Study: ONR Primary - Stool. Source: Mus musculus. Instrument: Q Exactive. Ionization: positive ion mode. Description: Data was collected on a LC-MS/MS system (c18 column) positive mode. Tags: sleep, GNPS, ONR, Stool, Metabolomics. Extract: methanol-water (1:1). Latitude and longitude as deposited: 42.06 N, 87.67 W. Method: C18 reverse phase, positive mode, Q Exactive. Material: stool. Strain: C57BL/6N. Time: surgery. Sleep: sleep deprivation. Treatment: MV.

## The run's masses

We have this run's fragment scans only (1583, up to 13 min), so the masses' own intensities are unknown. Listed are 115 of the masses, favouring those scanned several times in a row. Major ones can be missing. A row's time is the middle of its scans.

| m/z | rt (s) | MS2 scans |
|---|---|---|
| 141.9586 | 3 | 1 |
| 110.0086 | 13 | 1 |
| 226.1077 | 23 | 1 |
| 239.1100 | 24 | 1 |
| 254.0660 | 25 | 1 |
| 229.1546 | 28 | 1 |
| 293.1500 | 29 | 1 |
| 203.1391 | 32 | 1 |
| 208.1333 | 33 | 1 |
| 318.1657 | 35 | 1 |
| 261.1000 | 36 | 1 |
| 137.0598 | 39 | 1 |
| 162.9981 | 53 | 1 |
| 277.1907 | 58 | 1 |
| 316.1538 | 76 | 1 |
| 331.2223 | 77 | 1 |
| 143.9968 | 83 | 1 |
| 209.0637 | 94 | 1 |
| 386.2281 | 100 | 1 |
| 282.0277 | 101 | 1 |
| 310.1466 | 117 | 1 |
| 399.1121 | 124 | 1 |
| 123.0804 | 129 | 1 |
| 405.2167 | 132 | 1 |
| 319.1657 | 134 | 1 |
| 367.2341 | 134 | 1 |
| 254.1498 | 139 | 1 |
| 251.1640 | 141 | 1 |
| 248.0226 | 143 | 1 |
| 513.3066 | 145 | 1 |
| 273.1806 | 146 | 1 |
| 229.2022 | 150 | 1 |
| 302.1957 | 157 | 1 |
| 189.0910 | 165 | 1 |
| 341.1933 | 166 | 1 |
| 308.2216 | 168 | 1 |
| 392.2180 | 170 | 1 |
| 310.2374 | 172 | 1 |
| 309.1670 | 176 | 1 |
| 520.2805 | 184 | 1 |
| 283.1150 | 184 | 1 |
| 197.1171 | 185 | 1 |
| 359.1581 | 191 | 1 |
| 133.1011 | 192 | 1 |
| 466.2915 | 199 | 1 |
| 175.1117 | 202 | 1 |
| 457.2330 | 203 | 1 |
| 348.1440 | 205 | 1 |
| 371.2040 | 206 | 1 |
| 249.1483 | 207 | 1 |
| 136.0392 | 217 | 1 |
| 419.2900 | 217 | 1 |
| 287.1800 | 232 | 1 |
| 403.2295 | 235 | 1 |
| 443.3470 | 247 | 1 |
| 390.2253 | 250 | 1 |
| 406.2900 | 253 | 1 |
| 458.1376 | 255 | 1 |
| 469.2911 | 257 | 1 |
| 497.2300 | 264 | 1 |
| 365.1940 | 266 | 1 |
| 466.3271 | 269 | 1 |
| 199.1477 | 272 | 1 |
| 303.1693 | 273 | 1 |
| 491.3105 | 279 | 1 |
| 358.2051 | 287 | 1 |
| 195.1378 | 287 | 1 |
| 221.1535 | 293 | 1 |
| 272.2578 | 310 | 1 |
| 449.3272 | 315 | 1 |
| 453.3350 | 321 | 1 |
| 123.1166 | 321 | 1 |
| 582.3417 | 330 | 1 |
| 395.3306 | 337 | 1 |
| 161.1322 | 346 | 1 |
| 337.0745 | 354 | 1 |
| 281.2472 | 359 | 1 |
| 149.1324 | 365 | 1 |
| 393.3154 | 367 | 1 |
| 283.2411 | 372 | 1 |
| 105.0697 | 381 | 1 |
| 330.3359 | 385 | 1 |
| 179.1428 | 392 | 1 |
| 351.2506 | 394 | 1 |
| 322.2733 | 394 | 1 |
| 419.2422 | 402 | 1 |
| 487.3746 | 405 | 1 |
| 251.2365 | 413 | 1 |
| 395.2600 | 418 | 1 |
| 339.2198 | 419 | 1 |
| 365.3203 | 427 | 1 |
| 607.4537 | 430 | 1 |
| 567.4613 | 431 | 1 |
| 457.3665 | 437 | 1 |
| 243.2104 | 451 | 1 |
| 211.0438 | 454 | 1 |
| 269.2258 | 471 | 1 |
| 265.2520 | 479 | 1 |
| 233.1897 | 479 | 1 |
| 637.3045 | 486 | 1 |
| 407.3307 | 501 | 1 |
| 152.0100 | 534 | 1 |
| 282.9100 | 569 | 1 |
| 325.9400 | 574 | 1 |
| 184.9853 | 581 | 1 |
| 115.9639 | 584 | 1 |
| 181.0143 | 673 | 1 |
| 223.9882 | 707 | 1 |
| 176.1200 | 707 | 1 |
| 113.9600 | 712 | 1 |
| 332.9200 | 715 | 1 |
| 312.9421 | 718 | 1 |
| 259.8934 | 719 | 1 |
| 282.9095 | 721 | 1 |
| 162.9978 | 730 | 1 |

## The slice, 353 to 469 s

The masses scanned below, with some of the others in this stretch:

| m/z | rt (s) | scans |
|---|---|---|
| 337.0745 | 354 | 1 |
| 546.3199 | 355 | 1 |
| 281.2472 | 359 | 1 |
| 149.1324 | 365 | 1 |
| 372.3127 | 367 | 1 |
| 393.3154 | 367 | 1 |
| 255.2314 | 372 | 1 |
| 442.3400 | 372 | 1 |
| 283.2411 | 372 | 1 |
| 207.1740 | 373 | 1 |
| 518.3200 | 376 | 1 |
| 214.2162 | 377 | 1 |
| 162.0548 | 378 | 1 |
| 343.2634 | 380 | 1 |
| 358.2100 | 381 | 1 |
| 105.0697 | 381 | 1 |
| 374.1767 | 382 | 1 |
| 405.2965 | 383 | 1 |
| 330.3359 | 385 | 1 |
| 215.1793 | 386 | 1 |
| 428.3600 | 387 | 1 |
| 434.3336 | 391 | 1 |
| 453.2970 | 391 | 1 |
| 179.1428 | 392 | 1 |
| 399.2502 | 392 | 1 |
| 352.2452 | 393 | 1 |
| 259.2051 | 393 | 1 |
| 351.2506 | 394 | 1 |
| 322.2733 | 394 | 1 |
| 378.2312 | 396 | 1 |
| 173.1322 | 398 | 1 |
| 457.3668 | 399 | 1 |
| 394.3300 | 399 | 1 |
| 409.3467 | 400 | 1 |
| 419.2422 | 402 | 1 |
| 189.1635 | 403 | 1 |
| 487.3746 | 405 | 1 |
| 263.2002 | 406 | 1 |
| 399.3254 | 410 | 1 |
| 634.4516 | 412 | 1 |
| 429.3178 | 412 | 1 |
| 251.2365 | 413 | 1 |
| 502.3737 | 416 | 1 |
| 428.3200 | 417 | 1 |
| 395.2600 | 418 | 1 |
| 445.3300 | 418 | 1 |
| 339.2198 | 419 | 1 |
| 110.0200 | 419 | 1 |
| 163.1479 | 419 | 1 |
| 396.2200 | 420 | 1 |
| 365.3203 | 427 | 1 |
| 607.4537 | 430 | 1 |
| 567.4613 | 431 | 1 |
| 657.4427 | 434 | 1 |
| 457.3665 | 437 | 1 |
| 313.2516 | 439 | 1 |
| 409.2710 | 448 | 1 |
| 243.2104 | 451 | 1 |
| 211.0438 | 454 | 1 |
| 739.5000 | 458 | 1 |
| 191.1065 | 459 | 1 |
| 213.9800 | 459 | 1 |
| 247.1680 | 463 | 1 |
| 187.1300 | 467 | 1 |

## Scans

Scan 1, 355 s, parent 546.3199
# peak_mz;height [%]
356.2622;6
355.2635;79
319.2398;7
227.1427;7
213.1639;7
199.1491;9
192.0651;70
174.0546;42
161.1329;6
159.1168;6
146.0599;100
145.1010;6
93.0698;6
Ion formula probably C34H44NO5+. This ion alone may not settle the call. Estimated probability 0.81.
Peak formulas, by exact mass:
- m/z 93.0698 C7H9+
- m/z 145.1010 C11H13+
- m/z 146.0599 C9H8NO+
- m/z 159.1168 C12H15+
- m/z 161.1329 C12H17+
- m/z 174.0546 C10H8NO2+
- m/z 192.0651 C10H10NO3+
- m/z 213.1639 C16H21+
- m/z 227.1427 C16H19O+
- m/z 355.2635 C24H35O2+

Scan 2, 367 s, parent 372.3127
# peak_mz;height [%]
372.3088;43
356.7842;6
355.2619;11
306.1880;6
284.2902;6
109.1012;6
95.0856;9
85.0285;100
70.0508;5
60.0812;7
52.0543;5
Small ions: 109.1012 C8H13+, 95.0856 C7H11+, 85.0285 C4H5O2+, 60.0812 C3H10N+. Commonly read as 85.0285 (the acylcarnitine marker), though other structures fit.

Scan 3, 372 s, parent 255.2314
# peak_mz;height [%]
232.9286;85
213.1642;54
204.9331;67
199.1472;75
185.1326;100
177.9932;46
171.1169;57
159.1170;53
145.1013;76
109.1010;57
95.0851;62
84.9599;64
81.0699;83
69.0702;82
Ion C16H31O2+, likely [M+H]+ of C16H30O2; structure open.

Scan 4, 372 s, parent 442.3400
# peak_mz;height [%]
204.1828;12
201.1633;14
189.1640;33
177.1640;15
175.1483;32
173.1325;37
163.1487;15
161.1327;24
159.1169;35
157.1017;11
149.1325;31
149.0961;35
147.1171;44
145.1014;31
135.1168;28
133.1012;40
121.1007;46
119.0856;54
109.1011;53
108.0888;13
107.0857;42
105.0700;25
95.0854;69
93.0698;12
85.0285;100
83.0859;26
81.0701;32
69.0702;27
Ion formula probably C29H45O3+. What was isolated is the M+1 isotope of that ion. Estimated probability 0.86.

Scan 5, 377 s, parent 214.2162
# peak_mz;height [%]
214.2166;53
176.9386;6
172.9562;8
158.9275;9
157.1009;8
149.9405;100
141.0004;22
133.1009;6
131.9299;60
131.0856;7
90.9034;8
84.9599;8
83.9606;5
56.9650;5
Likely inorganic or metal-containing ion. Estimated probability 0.80.

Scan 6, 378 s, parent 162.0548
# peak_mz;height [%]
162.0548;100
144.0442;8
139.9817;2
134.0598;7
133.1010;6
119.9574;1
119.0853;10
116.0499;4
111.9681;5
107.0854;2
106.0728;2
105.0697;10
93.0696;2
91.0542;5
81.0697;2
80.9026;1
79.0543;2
Ion C9H8NO2+, likely [M+H]+ of C9H7NO2; structure open.

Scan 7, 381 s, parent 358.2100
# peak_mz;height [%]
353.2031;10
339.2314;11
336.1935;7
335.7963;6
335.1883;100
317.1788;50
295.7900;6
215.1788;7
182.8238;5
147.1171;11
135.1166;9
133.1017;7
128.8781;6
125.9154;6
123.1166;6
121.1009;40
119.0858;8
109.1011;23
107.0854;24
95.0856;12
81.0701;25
Small ions: 147.1171 C11H15+, 135.1166 C10H15+, 133.1017 C10H13+, 123.1166 C9H15+, 121.1009 C9H13+, 119.0858 C9H11+, 109.1011 C8H13+, 107.0854 C8H11+, 95.0856 C7H11+, 81.0701 C6H9+.

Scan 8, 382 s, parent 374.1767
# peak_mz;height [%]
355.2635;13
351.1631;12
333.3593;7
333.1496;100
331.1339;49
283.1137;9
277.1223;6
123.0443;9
Likely metal adduct ion. Estimated probability 0.58.

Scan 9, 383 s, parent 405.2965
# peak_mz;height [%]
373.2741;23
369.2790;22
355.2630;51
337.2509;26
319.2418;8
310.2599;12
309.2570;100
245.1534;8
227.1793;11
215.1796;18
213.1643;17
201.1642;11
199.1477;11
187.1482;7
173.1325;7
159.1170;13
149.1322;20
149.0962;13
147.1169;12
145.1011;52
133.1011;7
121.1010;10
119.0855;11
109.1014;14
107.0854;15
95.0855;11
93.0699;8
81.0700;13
Tentatively methyl (3alpha)-3-hydroxy-12-oxocholan-24-oate, COC(=O)CCC(C)C1CCC2C3CCC4CC(O)CCC4(C)C3CC(=O)C12C (C25H40O4, [M+H]+). Estimated probability 0.53. Likely class: Steroids and steroid derivatives.
Peak formulas, by exact mass:
- m/z 81.0700 C6H9+
- m/z 93.0699 C7H9+
- m/z 95.0855 C7H11+
- m/z 107.0854 C8H11+
- m/z 109.1014 C8H13+
- m/z 119.0855 C9H11+
- m/z 121.1010 C9H13+
- m/z 133.1011 C10H13+
- m/z 145.1011 C11H13+
- m/z 147.1169 C11H15+
- m/z 149.0962 C10H13O+
- m/z 149.1322 C11H17+
- m/z 159.1170 C12H15+
- m/z 173.1325 C13H17+
- m/z 187.1482 C14H19+
- m/z 199.1477 C15H19+
- m/z 201.1642 C15H21+
- m/z 213.1643 C16H21+
- m/z 215.1796 C16H23+
- m/z 227.1793 C17H23+
- m/z 245.1534 C16H21O2+
- m/z 309.2570 C23H33+
- m/z 319.2418 C24H31+
- m/z 337.2509 C24H33O+
- m/z 355.2630 C24H35O2+
- m/z 369.2790 C25H37O2+ (loss of 2 H2O)
- m/z 373.2741 C24H37O3+ (loss of CH4O)
Ranked candidates for C25H40O4 [M+H]+:
- methyl (3alpha)-3-hydroxy-12-oxocholan-24-oate, COC(=O)CCC(C)C1CCC2C3CCC4CC(O)CCC4(C)C3CC(=O)C12C 53%
- COC1CCC2(C)C(CCC3C2CC(=O)C2(C)C(C(C)CCC(=O)O)CCC32)C1 9%
- COC(=O)CCC(C)C1CCC2C3CCC4CCCCC4(C)C3C(O)C(=O)C12C 8%
- COC(=O)CCC(C)C1CCC2C3C(=O)CC4CC(O)CCC4(C)C3CCC12C 4%
- other 26%

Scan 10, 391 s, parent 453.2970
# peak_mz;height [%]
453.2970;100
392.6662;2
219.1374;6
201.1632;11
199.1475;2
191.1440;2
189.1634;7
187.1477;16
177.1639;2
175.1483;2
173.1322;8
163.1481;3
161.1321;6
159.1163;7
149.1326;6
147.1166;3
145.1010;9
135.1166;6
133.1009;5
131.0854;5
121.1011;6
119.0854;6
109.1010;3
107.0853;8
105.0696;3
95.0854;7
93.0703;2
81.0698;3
Ion C27H42NaO4+, likely [M+Na]+ of C27H42O4; structure open. This ion alone may not settle the call. Estimated probability 0.72.
Peak formulas, by exact mass:
- m/z 81.0698 C6H9+
- m/z 93.0703 C7H9+
- m/z 95.0854 C7H11+
- m/z 105.0696 C8H9+
- m/z 107.0853 C8H11+
- m/z 109.1010 C8H13+
- m/z 119.0854 C9H11+
- m/z 121.1011 C9H13+
- m/z 131.0854 C10H11+
- m/z 133.1009 C10H13+
- m/z 135.1166 C10H15+
- m/z 145.1010 C11H13+
- m/z 147.1166 C11H15+
- m/z 149.1326 C11H17+
- m/z 159.1163 C12H15+
- m/z 161.1321 C12H17+
- m/z 163.1481 C12H19+
- m/z 173.1322 C13H17+
- m/z 175.1483 C13H19+
- m/z 177.1639 C13H21+
- m/z 187.1477 C14H19+
- m/z 189.1634 C14H21+
- m/z 199.1475 C15H19+
- m/z 201.1632 C15H21+
- m/z 219.1374 C14H19O2+
- m/z 453.2970 C27H42NaO4+ precursor

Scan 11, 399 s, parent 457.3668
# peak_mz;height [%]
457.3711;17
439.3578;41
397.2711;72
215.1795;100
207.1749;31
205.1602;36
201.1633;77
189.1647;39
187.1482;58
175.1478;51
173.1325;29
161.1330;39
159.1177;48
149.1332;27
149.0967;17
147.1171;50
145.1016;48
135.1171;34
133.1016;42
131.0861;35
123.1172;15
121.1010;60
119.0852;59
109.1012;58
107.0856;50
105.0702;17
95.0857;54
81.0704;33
Ion C30H49O3+, likely [M+H]+ of C30H48O3; structure open. Estimated probability 0.75.
Peak formulas, by exact mass:
- m/z 81.0704 C6H9+
- m/z 95.0857 C7H11+
- m/z 105.0702 C8H9+
- m/z 107.0856 C8H11+
- m/z 109.1012 C8H13+
- m/z 119.0852 C9H11+
- m/z 121.1010 C9H13+
- m/z 123.1172 C9H15+
- m/z 131.0861 C10H11+
- m/z 133.1016 C10H13+
- m/z 135.1171 C10H15+
- m/z 145.1016 C11H13+
- m/z 147.1171 C11H15+
- m/z 149.0967 C10H13O+
- m/z 149.1332 C11H17+
- m/z 161.1330 C12H17+
- m/z 173.1325 C13H17+
- m/z 175.1478 C13H19+
- m/z 187.1482 C14H19+
- m/z 201.1633 C15H21+
- m/z 207.1749 C14H23O+
- m/z 215.1795 C16H23+
- m/z 439.3578 C30H47O2+ (loss of H2O)
- m/z 457.3711 C30H49O3+ precursor

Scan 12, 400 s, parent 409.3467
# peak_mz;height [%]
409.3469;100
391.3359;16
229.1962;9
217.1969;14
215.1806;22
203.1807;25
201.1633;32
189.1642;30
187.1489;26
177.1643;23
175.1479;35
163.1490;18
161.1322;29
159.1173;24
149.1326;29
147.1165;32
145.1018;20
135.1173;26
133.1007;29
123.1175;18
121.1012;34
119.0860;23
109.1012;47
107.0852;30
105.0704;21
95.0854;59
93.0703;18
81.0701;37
Composition C29H45O+; not identified further. This scan alone may not settle the call. Estimated probability 0.96.
Peak formulas, by exact mass:
- m/z 81.0701 C6H9+
- m/z 93.0703 C7H9+
- m/z 95.0854 C7H11+
- m/z 105.0704 C8H9+
- m/z 107.0852 C8H11+
- m/z 109.1012 C8H13+
- m/z 119.0860 C9H11+
- m/z 121.1012 C9H13+
- m/z 123.1175 C9H15+
- m/z 133.1007 C10H13+
- m/z 135.1173 C10H15+
- m/z 145.1018 C11H13+
- m/z 147.1165 C11H15+
- m/z 149.1326 C11H17+
- m/z 159.1173 C12H15+
- m/z 161.1322 C12H17+
- m/z 175.1479 C13H19+
- m/z 177.1643 C13H21+
- m/z 187.1489 C14H19+
- m/z 189.1642 C14H21+
- m/z 201.1633 C15H21+
- m/z 391.3359 C29H43+ (loss of H2O)
- m/z 409.3469 C29H45O+ precursor

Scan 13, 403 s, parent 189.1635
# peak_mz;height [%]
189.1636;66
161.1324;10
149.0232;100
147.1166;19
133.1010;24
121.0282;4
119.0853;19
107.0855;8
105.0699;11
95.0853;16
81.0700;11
Composition C14H21+; not identified further. Estimated probability 1.00.
Peak formulas, by exact mass:
- m/z 81.0700 C6H9+
- m/z 95.0853 C7H11+ (loss of C7H10)
- m/z 105.0699 C8H9+ (loss of C6H12)
- m/z 107.0855 C8H11+ (loss of C6H10)
- m/z 119.0853 C9H11+ (loss of C5H10)
- m/z 133.1010 C10H13+ (loss of C4H8)
- m/z 147.1166 C11H15+ (loss of C3H6)
- m/z 161.1324 C12H17+ (loss of C2H4)
- m/z 189.1636 C14H21+ precursor
Ranked candidates for C14H22O [M+H-H2O]+:
- C=C(C)C1CCC2(C)CCC(O)C=C2C1 9%
- CC1(O)CCC2C=CCC3C(C21)C3(C)C (in silico) 3%
- CC1=CC2(C=CC(C)O2)C(C(C)C)CC1 3%
- other 85%

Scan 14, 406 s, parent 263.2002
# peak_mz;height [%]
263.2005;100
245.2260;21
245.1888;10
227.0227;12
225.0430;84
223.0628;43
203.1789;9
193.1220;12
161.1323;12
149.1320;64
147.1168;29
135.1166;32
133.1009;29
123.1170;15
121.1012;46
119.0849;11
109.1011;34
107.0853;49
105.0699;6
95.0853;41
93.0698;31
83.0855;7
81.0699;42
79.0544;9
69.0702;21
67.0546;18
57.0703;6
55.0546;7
Composition C17H27O2+; not identified further. Estimated probability 0.98.
Peak formulas, by exact mass:
- m/z 55.0546 C4H7+
- m/z 57.0703 C4H9+
- m/z 67.0546 C5H7+
- m/z 69.0702 C5H9+
- m/z 79.0544 C6H7+
- m/z 81.0699 C6H9+
- m/z 83.0855 C6H11+
- m/z 93.0698 C7H9+
- m/z 95.0853 C7H11+
- m/z 105.0699 C8H9+
- m/z 107.0853 C8H11+
- m/z 109.1011 C8H13+
- m/z 119.0849 C9H11+
- m/z 121.1012 C9H13+
- m/z 123.1170 C9H15+
- m/z 133.1009 C10H13+
- m/z 135.1166 C10H15+
- m/z 147.1168 C11H15+
- m/z 149.1320 C11H17+
- m/z 161.1323 C12H17+
- m/z 193.1220 C12H17O2+ (loss of C5H10)
- m/z 203.1789 C15H23+ (loss of C2H4O2)
- m/z 245.1888 C17H25O+ (loss of H2O)
- m/z 263.2005 C17H27O2+ precursor

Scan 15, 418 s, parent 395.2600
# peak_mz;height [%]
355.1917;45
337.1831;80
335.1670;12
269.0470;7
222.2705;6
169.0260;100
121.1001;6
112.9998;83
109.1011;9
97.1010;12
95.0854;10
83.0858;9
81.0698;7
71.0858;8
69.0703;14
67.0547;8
Small ions: 109.1011 C8H13+, 97.1010 C7H13+, 95.0854 C7H11+, 83.0858 C6H11+, 81.0698 C6H9+, 71.0858 C5H11+, 69.0703 C5H9+, 67.0547 C5H7+.

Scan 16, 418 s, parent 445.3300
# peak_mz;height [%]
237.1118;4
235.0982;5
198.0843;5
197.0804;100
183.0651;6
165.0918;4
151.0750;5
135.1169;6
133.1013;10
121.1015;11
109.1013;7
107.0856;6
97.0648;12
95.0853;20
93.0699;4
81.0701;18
Ion formula probably C28H45O4+. Estimated probability 0.55.
Peak formulas, by exact mass:
- m/z 81.0701 C6H9+
- m/z 93.0699 C7H9+
- m/z 95.0853 C7H11+
- m/z 97.0648 C6H9O+
- m/z 107.0856 C8H11+
- m/z 109.1013 C8H13+
- m/z 121.1015 C9H13+
- m/z 133.1013 C10H13+
- m/z 135.1169 C10H15+
- m/z 151.0750 C9H11O2+
- m/z 165.0918 C10H13O2+
- m/z 183.0651 C9H11O4+
- m/z 197.0804 C10H13O4+
- m/z 237.1118 C13H17O4+
Ranked candidates for C28H44O4 [M+H]+:
- 3beta,5alpha,9alpha-trihydroxyergosta-7,22-dien-6-one, CC(C)C(C)C=CC(C)C1CCC2C3=CC(=O)C4(O)CC(O)CCC4(C)C3(O)CCC21C 7%
- CC(C)C(C)C=CC(C)C1CCC2C3=CC(O)C45CC(O)CCC4(C)C3(CCC21C)OO5 4%
- other 89%

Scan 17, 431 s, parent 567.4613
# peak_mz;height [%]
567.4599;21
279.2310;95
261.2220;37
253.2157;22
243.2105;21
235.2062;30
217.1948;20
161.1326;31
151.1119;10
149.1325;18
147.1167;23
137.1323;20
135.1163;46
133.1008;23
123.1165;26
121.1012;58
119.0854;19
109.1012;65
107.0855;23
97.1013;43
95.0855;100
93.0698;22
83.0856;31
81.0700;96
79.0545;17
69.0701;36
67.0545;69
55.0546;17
Ion formula probably C34H63O6+. Estimated probability 0.53.
Peak formulas, by exact mass:
- m/z 55.0546 C4H7+
- m/z 67.0545 C5H7+
- m/z 69.0701 C5H9+
- m/z 79.0545 C6H7+
- m/z 81.0700 C6H9+
- m/z 83.0856 C6H11+
- m/z 93.0698 C7H9+
- m/z 95.0855 C7H11+
- m/z 97.1013 C7H13+
- m/z 107.0855 C8H11+
- m/z 109.1012 C8H13+
- m/z 119.0854 C9H11+
- m/z 121.1012 C9H13+
- m/z 123.1165 C9H15+
- m/z 133.1008 C10H13+
- m/z 135.1163 C10H15+
- m/z 137.1323 C10H17+
- m/z 147.1167 C11H15+
- m/z 149.1325 C11H17+
- m/z 151.1119 C10H15O+
- m/z 161.1326 C12H17+
- m/z 217.1948 C16H25+
- m/z 235.2062 C16H27O+
- m/z 243.2105 C18H27+
- m/z 253.2157 C16H29O2+
- m/z 261.2220 C18H29O+
- m/z 279.2310 C18H31O2+
- m/z 567.4599 C34H63O6+ precursor

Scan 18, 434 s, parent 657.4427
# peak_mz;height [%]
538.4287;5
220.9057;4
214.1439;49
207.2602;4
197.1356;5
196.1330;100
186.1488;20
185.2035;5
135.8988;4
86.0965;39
[M+NH4]+ of C33H57N3O9, probably Enniatin B, CC(C)C1OC(=O)C(C(C)C)N(C)C(=O)C(C(C)C)OC(=O)C(C(C)C)N(C)C(=O)C(C(C)C)OC(=O)C(C(C)C)N(C)C1=O. Estimated probability 0.90. Likely class: Peptidomimetics.
Peak formulas, by exact mass:
- m/z 86.0965 C5H12N+
- m/z 186.1488 C10H20NO2+
- m/z 196.1330 C11H18NO2+
- m/z 214.1439 C11H20NO3+
Ranked candidates for C33H57N3O9 [M+NH4]+:
- Enniatin B, CC(C)C1OC(=O)C(C(C)C)N(C)C(=O)C(C(C)C)OC(=O)C(C(C)C)N(C)C(=O)C(C(C)C)OC(=O)C(C(C)C)N(C)C1=O 90%
- other 10%

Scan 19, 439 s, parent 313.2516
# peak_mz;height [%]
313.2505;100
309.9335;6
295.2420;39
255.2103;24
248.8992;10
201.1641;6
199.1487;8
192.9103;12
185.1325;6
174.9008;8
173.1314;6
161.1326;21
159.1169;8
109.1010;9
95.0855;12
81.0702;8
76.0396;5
Composition C22H33O+; not identified further. Estimated probability 0.95. Likely class: Steroids and steroid derivatives. This scan alone may not settle the call.
Peak formulas, by exact mass:
- m/z 81.0702 C6H9+
- m/z 95.0855 C7H11+
- m/z 109.1010 C8H13+
- m/z 159.1169 C12H15+
- m/z 161.1326 C12H17+
- m/z 173.1314 C13H17+
- m/z 185.1325 C14H17+
- m/z 199.1487 C15H19+
- m/z 201.1641 C15H21+
- m/z 255.2103 C19H27+ (loss of C3H6O)
- m/z 295.2420 C22H31+ (loss of H2O)
- m/z 313.2505 C22H33O+ precursor

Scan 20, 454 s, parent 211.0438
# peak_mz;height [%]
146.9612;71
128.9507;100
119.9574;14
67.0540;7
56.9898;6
Likely inorganic or metal-containing ion. Estimated probability 0.80.

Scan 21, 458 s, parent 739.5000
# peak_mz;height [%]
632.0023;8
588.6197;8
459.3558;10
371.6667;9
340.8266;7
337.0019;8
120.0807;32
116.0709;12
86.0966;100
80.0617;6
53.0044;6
Ion C42H67N4O7+, likely [M+H]+ of C42H66N4O7; structure open. Estimated probability 0.88.
Peak formulas, by exact mass:
- m/z 86.0966 C5H12N+
- m/z 116.0709 C5H10NO2+
- m/z 120.0807 C8H10N+
Ranked candidates for C42H66N4O7 [M+H]+:
- CCCCCC=CCC=CCCCCCCCC(=O)NC(C(=O)NC(C(=O)NC(Cc1ccccc1)C(=O)N1CCCC1C(=O)O)C(C)CC)C(C)O (in silico) 18%
- other 82%

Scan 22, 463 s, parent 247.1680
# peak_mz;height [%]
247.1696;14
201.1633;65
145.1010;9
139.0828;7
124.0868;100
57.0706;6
Ion formula probably C16H23O2+.

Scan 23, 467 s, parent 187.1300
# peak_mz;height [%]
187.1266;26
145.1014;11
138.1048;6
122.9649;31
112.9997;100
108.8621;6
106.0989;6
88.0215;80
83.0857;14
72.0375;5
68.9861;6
Not annotated.

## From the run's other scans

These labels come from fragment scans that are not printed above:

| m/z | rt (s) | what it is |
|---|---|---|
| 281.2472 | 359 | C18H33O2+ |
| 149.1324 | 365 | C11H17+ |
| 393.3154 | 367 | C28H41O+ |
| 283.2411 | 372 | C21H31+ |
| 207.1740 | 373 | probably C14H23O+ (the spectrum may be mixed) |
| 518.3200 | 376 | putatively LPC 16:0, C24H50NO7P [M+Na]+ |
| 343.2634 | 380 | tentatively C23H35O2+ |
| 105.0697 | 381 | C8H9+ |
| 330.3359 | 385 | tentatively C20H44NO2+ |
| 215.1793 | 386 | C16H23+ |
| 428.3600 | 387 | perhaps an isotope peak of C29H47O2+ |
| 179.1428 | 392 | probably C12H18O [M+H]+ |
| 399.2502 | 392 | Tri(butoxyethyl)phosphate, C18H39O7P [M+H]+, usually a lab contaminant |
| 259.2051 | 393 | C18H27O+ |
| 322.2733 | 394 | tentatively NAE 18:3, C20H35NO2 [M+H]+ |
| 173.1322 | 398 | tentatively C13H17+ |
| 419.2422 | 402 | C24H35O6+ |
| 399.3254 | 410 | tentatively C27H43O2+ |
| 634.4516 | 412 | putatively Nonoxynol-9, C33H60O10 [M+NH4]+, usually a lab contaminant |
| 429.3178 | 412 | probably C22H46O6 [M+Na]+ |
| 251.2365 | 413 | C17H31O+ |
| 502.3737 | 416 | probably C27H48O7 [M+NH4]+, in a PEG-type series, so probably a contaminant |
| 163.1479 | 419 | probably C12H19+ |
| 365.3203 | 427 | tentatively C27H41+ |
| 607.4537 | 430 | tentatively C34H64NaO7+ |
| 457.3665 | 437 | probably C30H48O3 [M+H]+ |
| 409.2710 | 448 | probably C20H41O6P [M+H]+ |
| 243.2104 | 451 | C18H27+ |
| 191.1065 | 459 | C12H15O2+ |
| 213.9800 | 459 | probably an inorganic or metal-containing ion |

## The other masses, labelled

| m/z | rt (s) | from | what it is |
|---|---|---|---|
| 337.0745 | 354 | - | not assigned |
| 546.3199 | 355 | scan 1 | tentatively C34H44NO5+ |
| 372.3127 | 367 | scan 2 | not assigned |
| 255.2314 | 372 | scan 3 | probably C16H30O2 [M+H]+ |
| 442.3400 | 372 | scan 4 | perhaps an isotope peak of C29H45O3+ |
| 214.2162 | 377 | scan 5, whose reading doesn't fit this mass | not assigned |
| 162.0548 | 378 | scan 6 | probably C9H7NO2 [M+H]+ |
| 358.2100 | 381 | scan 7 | not assigned |
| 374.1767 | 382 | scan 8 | probably a metal adduct ion |
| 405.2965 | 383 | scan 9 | tentatively methyl (3alpha)-3-hydroxy-12-oxocholan-24-oate, C25H40O4 [M+H]+ |
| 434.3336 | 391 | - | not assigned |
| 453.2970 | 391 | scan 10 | probably C27H42O4 [M+Na]+ |
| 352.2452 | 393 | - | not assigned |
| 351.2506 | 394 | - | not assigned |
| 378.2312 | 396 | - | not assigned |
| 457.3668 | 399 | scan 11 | probably C30H48O3 [M+H]+ |
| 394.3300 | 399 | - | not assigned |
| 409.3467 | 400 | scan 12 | probably C29H45O+ |
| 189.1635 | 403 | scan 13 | C14H21+ |
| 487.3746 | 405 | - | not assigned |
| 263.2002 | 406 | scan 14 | C17H27O2+ |
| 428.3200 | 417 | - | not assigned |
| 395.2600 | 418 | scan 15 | not assigned |
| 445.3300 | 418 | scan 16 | tentatively C28H45O4+ |
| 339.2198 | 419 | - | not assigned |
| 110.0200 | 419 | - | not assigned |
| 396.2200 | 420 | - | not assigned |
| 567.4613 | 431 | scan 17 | tentatively C34H63O6+ |
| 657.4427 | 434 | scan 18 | likely Enniatin B, C33H57N3O9 [M+NH4]+ |
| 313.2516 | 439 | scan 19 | probably C22H33O+ |
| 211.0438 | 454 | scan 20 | probably an inorganic or metal-containing ion |
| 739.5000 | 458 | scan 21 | probably C42H66N4O7 [M+H]+ |
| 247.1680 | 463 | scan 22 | tentatively C16H23O2+ |
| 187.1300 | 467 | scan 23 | not assigned |